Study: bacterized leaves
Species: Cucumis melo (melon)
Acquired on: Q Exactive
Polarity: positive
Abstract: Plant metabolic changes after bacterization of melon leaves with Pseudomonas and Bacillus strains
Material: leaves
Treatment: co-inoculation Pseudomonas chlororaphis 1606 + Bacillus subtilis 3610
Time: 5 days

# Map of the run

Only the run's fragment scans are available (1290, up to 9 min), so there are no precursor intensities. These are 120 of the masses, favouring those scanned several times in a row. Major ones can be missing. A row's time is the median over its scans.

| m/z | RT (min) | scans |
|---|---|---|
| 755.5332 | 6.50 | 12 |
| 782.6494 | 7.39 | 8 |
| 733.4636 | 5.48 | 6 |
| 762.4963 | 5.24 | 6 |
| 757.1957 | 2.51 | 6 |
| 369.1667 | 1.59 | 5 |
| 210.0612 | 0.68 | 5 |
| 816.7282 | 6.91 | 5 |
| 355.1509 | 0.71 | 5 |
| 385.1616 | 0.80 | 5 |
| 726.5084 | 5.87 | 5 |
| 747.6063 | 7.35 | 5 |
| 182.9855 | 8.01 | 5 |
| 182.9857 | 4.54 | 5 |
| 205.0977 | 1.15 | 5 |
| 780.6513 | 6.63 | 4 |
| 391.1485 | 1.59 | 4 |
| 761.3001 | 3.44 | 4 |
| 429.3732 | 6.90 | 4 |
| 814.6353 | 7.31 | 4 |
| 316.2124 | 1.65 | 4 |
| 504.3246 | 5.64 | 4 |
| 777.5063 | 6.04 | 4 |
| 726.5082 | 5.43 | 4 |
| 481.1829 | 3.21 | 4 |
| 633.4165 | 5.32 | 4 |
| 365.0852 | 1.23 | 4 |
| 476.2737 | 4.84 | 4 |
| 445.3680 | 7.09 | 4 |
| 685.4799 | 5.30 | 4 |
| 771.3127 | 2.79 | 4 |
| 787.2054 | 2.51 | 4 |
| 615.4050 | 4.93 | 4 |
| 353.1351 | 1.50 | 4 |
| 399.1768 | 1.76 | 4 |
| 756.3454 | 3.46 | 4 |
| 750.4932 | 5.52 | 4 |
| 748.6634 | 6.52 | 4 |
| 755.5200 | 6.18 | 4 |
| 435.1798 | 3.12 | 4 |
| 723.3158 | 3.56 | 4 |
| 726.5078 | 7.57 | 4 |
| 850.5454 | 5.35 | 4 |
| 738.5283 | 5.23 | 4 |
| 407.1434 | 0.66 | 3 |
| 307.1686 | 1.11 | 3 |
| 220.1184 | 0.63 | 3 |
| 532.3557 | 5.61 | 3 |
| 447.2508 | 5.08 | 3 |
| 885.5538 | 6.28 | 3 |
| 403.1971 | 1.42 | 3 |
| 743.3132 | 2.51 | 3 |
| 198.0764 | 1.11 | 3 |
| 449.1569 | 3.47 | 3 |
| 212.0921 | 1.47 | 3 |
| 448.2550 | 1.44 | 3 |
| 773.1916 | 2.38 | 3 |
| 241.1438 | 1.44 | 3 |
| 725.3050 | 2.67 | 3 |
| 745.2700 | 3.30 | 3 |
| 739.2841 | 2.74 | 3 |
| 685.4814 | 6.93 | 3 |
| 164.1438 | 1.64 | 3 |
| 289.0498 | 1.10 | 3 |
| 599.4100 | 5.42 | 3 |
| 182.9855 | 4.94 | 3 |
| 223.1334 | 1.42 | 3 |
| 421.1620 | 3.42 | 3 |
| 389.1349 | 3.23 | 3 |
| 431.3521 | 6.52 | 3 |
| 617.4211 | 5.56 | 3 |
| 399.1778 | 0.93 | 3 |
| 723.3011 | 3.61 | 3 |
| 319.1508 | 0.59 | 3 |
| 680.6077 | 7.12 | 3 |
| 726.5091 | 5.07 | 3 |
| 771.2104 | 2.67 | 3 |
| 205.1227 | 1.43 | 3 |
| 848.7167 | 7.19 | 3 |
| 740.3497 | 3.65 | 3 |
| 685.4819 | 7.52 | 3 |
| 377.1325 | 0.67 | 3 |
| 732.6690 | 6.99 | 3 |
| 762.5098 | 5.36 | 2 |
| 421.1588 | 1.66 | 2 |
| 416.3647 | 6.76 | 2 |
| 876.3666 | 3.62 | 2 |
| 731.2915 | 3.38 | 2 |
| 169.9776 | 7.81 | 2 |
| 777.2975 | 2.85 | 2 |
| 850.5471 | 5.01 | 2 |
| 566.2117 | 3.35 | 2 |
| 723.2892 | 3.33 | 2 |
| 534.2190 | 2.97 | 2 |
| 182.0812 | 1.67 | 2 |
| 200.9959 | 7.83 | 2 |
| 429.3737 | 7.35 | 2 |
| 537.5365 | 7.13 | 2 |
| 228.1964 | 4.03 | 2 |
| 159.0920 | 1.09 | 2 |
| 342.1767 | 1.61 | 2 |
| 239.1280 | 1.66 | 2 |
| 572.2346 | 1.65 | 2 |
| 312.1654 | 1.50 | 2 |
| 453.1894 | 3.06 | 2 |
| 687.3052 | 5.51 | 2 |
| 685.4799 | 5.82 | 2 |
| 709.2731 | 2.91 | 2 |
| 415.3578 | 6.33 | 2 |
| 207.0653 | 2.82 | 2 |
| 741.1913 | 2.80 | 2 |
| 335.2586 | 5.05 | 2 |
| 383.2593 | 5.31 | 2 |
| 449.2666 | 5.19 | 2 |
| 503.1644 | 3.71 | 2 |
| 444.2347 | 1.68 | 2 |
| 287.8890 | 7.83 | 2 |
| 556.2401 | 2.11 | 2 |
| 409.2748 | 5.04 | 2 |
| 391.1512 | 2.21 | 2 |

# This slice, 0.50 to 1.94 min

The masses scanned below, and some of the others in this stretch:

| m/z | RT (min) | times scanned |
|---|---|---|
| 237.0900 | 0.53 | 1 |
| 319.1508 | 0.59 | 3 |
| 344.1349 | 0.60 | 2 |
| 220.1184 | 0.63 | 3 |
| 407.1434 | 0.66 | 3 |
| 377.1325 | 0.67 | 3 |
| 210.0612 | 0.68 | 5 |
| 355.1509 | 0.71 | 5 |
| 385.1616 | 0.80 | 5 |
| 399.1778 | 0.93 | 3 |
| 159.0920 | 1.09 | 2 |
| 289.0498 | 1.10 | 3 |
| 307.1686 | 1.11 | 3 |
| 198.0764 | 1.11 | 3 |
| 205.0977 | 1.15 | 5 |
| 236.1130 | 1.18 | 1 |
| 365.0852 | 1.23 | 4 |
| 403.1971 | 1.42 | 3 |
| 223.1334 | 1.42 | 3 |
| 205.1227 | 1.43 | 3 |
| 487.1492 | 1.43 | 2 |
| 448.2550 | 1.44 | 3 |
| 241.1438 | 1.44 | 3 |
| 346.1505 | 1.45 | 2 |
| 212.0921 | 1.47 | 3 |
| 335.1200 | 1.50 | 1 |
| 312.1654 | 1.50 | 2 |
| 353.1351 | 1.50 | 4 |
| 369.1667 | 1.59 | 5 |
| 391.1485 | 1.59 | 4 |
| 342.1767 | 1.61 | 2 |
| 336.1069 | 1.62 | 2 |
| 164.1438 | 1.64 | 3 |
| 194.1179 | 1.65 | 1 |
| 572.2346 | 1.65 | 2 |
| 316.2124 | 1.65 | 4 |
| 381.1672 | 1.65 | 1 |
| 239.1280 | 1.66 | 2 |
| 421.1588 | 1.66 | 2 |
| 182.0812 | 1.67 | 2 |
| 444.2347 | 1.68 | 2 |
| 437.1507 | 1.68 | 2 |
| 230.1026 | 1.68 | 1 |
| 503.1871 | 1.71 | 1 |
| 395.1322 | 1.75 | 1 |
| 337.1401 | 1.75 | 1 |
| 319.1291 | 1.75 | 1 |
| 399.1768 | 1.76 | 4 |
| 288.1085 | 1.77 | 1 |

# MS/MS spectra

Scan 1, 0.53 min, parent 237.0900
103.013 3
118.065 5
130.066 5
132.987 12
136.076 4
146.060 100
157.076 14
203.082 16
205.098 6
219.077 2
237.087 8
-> C11H13N2O4+; most likely C11H12N2O4 as [M+H]+. No structure assigned.
Structure candidates for C11H12N2O4 [M+H]+, most likely first: 0.10 Formylkynurenine, NC(CC(=O)c1ccccc1NC=O)C(=O)O; 0.90 not listed
Fragment ions: 118.065: C8H8N+; 130.066: C9H8N+; 136.076: C8H10NO+; 146.060: C9H8NO+; 157.076: C10H9N2+; 237.087: precursor

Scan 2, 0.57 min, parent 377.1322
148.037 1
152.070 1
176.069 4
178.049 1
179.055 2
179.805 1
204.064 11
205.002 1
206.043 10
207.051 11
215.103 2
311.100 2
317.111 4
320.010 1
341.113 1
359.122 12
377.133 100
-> Neutral losses: H2O to 359.122, C2H4O2 to 317.111. Tentative formulas, best first: C16H22N2NaO7+ 0.86. If right, neutral C16H22N2O7, [M+Na]+. Assuming C16H22N2NaO7+: assigned ions: 359.122 C16H20N2NaO6+, 317.111 C14H18N2NaO5+, 215.103 C9H15N2O4+, 207.051 C7H11O7+, 206.043 C8H9NNaO4+, 204.064 C9H11NNaO3+, 179.055 C6H11O6+, 176.069 C8H11NNaO2+, 152.070 C8H10NO2+, 148.037 C6H7NNaO2+.

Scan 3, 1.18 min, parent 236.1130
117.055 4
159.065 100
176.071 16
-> [M+NH4]+ of C9H14O6; probably triacetin, CC(=O)OCC(COC(C)=O)OC(C)=O or a near isomer.
Structure candidates for C9H14O6 [M+NH4]+, most likely first: 0.47 triacetin, CC(=O)OCC(COC(C)=O)OC(C)=O; 0.04 1,1-diacetyloxypropan-2-yl acetate, CC(=O)OC(C)C(OC(C)=O)OC(C)=O; 0.49 not listed
Fragment ions: 159.065: C7H11O4+

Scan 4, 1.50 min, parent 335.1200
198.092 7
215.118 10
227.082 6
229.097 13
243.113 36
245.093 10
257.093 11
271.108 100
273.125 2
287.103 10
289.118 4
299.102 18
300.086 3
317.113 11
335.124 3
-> Tentative formulas, best first: C17H17F2N2O3+ 0.09.

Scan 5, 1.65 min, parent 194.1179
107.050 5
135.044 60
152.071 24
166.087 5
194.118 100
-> Composition C11H16NO2+; not identified further.
Structure candidates, most likely first: 0.14 isoproterenol, CC(C)NCC(O)c1ccc(O)c(O)c1 as [M+H-H2O]+; 0.06 2-phenyl-2-(propan-2-ylamino)acetic acid, CC(C)NC(C(=O)O)c1ccccc1 as [M+H]+; 0.05 (4-carboxyphenyl)methyl-trimethylazanium, C[N+](C)(C)Cc1ccc(C(=O)O)cc1 as [M]+; 0.04 2-phenyl-2-(propylamino)acetic acid, CCCNC(C(=O)O)c1ccccc1 as [M+H]+; 0.71 not listed
Fragment ions: 107.050: C7H7O+; 135.044: C8H7O2+; 152.071: C8H10NO2+; 166.087: C9H12NO2+; 194.118: precursor

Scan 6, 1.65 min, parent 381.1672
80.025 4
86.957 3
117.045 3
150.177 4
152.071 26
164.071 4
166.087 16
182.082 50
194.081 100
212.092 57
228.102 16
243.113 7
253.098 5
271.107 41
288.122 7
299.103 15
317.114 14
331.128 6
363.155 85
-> C18H25N2O7+; most likely C18H24N2O7 as [M+H]+. No structure assigned.
Fragment ions: 152.071: C8H10NO2+; 164.071: C9H10NO2+; 166.087: C9H12NO2+; 182.082: C9H12NO3+; 194.081: C10H12NO3+; 212.092: C10H14NO4+; 228.102: C14H14NO2+; 243.113: C14H15N2O2+; 253.098: C15H13N2O2+; 271.107: C15H15N2O3+; 299.103: C16H15N2O4+; 317.114: C16H17N2O5+; 331.128: C17H19N2O5+; 363.155: C18H23N2O6+

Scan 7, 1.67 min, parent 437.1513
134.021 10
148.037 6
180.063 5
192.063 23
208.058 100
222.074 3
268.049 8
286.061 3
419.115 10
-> Tentative formulas, best first: C22H26N2NaO4S+ 0.10.

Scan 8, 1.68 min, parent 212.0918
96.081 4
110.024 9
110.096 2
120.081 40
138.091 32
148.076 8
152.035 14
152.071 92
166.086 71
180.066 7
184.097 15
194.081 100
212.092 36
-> Composition C10H14NO4+; not identified further.
Fragment ions: 96.081: C6H10N+; 110.024: C5H4NO2+; 120.081: C8H10N+; 138.091: C8H12NO+; 148.076: C9H10NO+; 152.035: C7H6NO3+; 152.071: C8H10NO2+; 166.086: C9H12NO2+; 180.066: C9H10NO3+; 184.097: C9H14NO3+; 194.081: C10H12NO3+; 212.092: precursor

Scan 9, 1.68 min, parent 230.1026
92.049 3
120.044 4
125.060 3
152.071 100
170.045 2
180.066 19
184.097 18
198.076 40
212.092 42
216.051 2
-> C10H16NO5+; most likely C10H15NO5 as [M+H]+. No structure assigned.
Fragment ions: 120.044: C7H6NO+; 152.071: C8H10NO2+; 180.066: C9H10NO3+; 184.097: C9H14NO3+; 198.076: C9H12NO4+; 212.092: C10H14NO4+

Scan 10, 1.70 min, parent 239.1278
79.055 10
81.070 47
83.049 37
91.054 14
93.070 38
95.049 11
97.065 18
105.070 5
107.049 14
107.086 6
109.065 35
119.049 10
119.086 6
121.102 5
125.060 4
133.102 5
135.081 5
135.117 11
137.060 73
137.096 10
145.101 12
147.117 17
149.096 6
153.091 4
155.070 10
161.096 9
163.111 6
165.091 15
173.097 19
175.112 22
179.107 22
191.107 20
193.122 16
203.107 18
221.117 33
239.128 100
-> C13H19O4+; most likely C13H18O4 as [M+H]+. No structure assigned.
Fragment ions: 79.055: C6H7+; 81.070: C6H9+; 83.049: C5H7O+; 91.054: C7H7+; 93.070: C7H9+; 95.049: C6H7O+; 97.065: C6H9O+; 105.070: C8H9+; 107.049: C7H7O+; 107.086: C8H11+; 109.065: C7H9O+; 119.049: C8H7O+; 119.086: C9H11+; 121.102: C9H13+; 125.060: C7H9O2+; 133.102: C10H13+; 135.081: C9H11O+; 135.117: C10H15+; 137.060: C8H9O2+; 137.096: C9H13O+; 145.101: C11H13+; 147.117: C11H15+; 149.096: C10H13O+; 153.091: C9H13O2+; 155.070: C8H11O3+; 161.096: C11H13O+; 163.111: C11H15O+; 165.091: C10H13O2+; 173.097: C12H13O+; 175.112: C12H15O+; 179.107: C11H15O2+; 191.107: C12H15O2+; 193.122: C12H17O2+; 203.107: C13H15O2+; 221.117: C13H17O3+; 239.128: precursor

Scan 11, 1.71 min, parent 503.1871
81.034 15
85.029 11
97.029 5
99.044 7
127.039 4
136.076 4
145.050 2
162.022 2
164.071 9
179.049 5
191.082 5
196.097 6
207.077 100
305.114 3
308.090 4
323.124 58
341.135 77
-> C21H31N2O12+; most likely C21H30N2O12 as [M+H]+. No structure assigned.
Fragment ions: 81.034: C5H5O+; 85.029: C4H5O2+; 97.029: C5H5O2+; 99.044: C5H7O2+; 136.076: C8H10NO+; 164.071: C9H10NO2+; 179.049: C13H7O+; 191.082: C10H11N2O2+; 196.097: C10H14NO3+; 207.077: C10H11N2O3+; 323.124: C15H19N2O6+; 341.135: C15H21N2O7+

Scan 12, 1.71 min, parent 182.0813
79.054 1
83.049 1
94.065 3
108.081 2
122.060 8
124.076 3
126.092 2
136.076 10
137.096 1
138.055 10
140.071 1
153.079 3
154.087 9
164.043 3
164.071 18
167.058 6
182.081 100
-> Composition C9H12NO3+; not identified further.
Fragment ions: 79.054: C6H7+; 94.065: C6H8N+; 108.081: C7H10N+; 122.060: C7H8NO+; 124.076: C7H10NO+; 126.092: C7H12NO+; 136.076: C8H10NO+; 138.055: C7H8NO2+; 140.071: C7H10NO2+; 153.079: C8H11NO2+•; 154.087: C8H12NO2+; 164.071: C9H10NO2+; 167.058: C8H9NO3+•; 182.081: precursor

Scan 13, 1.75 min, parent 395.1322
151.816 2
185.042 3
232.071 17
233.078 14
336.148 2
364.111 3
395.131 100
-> [M+Na]+ of C17H24O9: Syringin, COc1cc(C=CCO)cc(OC)c1OC1OC(CO)C(O)C(O)C1O, or an isomer much like it.
Fragment ions: 185.042: C6H10NaO5+; 232.071: C11H13NaO4+•; 233.078: C11H14NaO4+; 395.131: precursor

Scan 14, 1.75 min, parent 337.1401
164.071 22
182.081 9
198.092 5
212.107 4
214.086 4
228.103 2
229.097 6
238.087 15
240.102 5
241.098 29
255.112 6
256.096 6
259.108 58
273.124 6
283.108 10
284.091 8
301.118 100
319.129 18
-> C16H21N2O6+; most likely C16H20N2O6 as [M+H]+. No structure assigned.
Structure candidates for C16H20N2O6 [M+H]+, most likely first: 0.12 CC1=C(C(O)CO)C(=O)NC1=CC1=C(C)C(CCC(=O)O)C(=O)N1 (in silico); 0.04 OCc1cnc(CCc2ncc(CO)c(CO)c2O)c(O)c1CO; 0.03 CC1=C(CCC(=O)O)C(=O)NC1=CC1(O)NC(=O)C(C)=C1CCO (in silico); 0.81 not listed
Fragment ions: 164.071: C9H10NO2+; 182.081: C9H12NO3+; 198.092: C13H12NO+; 229.097: C13H13N2O2+; 238.087: C15H12NO2+; 240.102: C15H14NO2+; 241.098: C14H13N2O2+; 256.096: C15H14NO3+; 259.108: C14H15N2O3+; 273.124: C15H17N2O3+; 283.108: C16H15N2O3+; 284.091: C16H14NO4+; 301.118: C16H17N2O4+; 319.129: C16H19N2O5+

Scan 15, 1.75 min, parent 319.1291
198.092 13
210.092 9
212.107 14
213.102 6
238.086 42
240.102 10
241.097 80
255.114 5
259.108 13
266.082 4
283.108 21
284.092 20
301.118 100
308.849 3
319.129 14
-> Appears at about the same time as scan 14, and the two masses fit one molecule, C16H20N2O6, as [M+H]+ there and [M+H-H2O]+ here. The ion is then C16H19N2O5+.
Fragment ions: 198.092: C13H12NO+; 210.092: C14H12NO+; 212.107: C14H14NO+; 213.102: C13H13N2O+; 238.086: C15H12NO2+; 240.102: C15H14NO2+; 241.097: C14H13N2O2+; 255.114: C15H15N2O2+; 259.108: C14H15N2O3+; 266.082: C16H12NO3+; 283.108: C16H15N2O3+; 284.092: C16H14NO4+; 301.118: C16H17N2O4+; 319.129: precursor

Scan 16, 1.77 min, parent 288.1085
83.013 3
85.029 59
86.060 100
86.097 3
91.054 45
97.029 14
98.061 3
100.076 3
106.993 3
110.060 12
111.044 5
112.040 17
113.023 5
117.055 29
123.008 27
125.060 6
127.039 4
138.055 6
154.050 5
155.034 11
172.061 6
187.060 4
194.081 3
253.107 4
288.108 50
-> Composition C12H18NO7+; not identified further.
Fragment ions: 85.029: C4H5O2+; 86.060: C4H8NO+; 91.054: C7H7+; 97.029: C5H5O2+; 110.060: C6H8NO+; 111.044: C6H7O2+; 112.040: C5H6NO2+; 113.023: C5H5O3+; 117.055: C5H9O3+; 125.060: C7H9O2+; 138.055: C7H8NO2+; 154.050: C7H8NO3+; 155.034: C7H7O4+; 172.061: C7H10NO4+; 288.108: precursor

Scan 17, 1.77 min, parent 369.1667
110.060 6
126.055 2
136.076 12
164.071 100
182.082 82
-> Tentative composition C17H25N2O7+. Another ion of the same compound would help confirm this.
Fragment ions: 110.060: C6H8NO+; 136.076: C8H10NO+; 164.071: C9H10NO2+; 182.082: C9H12NO3+

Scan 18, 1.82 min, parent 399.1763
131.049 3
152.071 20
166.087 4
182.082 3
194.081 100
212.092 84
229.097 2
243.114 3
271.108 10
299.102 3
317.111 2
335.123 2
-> C18H27N2O8+; most likely C18H26N2O8 as [M+H]+. No structure assigned.
Fragment ions: 152.071: C8H10NO2+; 194.081: C10H12NO3+; 212.092: C10H14NO4+; 271.108: C15H15N2O3+

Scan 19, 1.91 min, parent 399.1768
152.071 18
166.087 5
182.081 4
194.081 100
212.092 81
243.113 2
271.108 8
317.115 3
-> C18H27N2O8+; most likely C18H26N2O8 as [M+H]+. No structure assigned.
Fragment ions: 152.071: C8H10NO2+; 166.087: C9H12NO2+; 182.081: C9H12NO3+; 194.081: C10H12NO3+; 212.092: C10H14NO4+; 271.108: C15H15N2O3+

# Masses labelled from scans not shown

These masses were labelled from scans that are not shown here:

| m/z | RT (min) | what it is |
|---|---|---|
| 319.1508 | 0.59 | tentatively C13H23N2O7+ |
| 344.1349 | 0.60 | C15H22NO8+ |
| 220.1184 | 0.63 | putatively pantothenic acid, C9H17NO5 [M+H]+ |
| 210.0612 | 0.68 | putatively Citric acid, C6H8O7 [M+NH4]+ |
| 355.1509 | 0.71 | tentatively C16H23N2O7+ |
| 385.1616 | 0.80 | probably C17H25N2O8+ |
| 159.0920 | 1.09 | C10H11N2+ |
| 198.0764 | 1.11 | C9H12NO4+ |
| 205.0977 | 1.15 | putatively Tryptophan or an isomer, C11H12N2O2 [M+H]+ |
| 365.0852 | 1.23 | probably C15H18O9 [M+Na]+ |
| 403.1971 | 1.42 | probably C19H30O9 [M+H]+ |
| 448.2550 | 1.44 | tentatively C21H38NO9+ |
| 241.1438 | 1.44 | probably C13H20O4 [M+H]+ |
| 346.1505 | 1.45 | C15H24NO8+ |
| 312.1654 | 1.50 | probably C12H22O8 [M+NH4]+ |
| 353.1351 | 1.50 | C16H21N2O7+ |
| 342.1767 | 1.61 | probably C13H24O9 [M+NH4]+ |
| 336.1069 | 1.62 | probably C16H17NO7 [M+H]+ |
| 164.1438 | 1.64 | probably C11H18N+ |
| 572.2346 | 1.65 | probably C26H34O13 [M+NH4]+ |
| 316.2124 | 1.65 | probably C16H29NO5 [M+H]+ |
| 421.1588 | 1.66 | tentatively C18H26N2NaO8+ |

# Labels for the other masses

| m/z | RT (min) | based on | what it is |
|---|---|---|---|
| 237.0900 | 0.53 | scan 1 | probably C11H12N2O4 [M+H]+ |
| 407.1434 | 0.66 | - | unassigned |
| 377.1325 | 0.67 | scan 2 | unassigned |
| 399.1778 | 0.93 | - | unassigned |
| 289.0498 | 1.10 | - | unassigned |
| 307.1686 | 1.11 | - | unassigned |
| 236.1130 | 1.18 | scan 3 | likely triacetin or an isomer, C9H14O6 [M+NH4]+ |
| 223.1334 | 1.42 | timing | probably [M+H-H2O]+ of the molecule that gives 241.1438 (C13H20O4) |
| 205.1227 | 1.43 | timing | probably [M+H-2H2O]+ of the molecule that gives 241.1438 (C13H20O4) |
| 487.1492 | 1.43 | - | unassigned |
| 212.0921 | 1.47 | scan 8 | C10H14NO4+ |
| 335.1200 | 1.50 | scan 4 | unassigned |
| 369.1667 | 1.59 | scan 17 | tentatively C17H25N2O7+ |
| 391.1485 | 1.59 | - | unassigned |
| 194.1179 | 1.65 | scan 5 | C11H16NO2+ |
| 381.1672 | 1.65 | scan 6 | probably C18H24N2O7 [M+H]+ |
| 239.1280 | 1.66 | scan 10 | probably C13H18O4 [M+H]+ |
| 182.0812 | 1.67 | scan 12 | C9H12NO3+ |
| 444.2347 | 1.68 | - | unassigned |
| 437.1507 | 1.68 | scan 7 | unassigned |
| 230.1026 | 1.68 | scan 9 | probably C10H15NO5 [M+H]+ |
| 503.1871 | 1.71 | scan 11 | probably C21H30N2O12 [M+H]+ |
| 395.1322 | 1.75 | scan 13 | Syringin or an isomer, C17H24O9 [M+Na]+ |
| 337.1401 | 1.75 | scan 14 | probably C16H20N2O6 [M+H]+ |
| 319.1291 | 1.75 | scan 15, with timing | probably [M+H-H2O]+ of the molecule that gives 337.1401 (C16H20N2O6) |
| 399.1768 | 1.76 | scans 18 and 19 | probably C18H26N2O8 [M+H]+ |
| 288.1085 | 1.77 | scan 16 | C12H18NO7+ |

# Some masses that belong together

- At 1.44 min, 3 masses probably come from one molecule, C13H20O4: 241.1438 [M+H]+, 223.1334 [M+H-H2O]+ and 205.1227 [M+H-2H2O]+.
- At 1.75 min, 2 masses probably come from one molecule, C16H20N2O6: 337.1401 [M+H]+ and 319.1291 [M+H-H2O]+.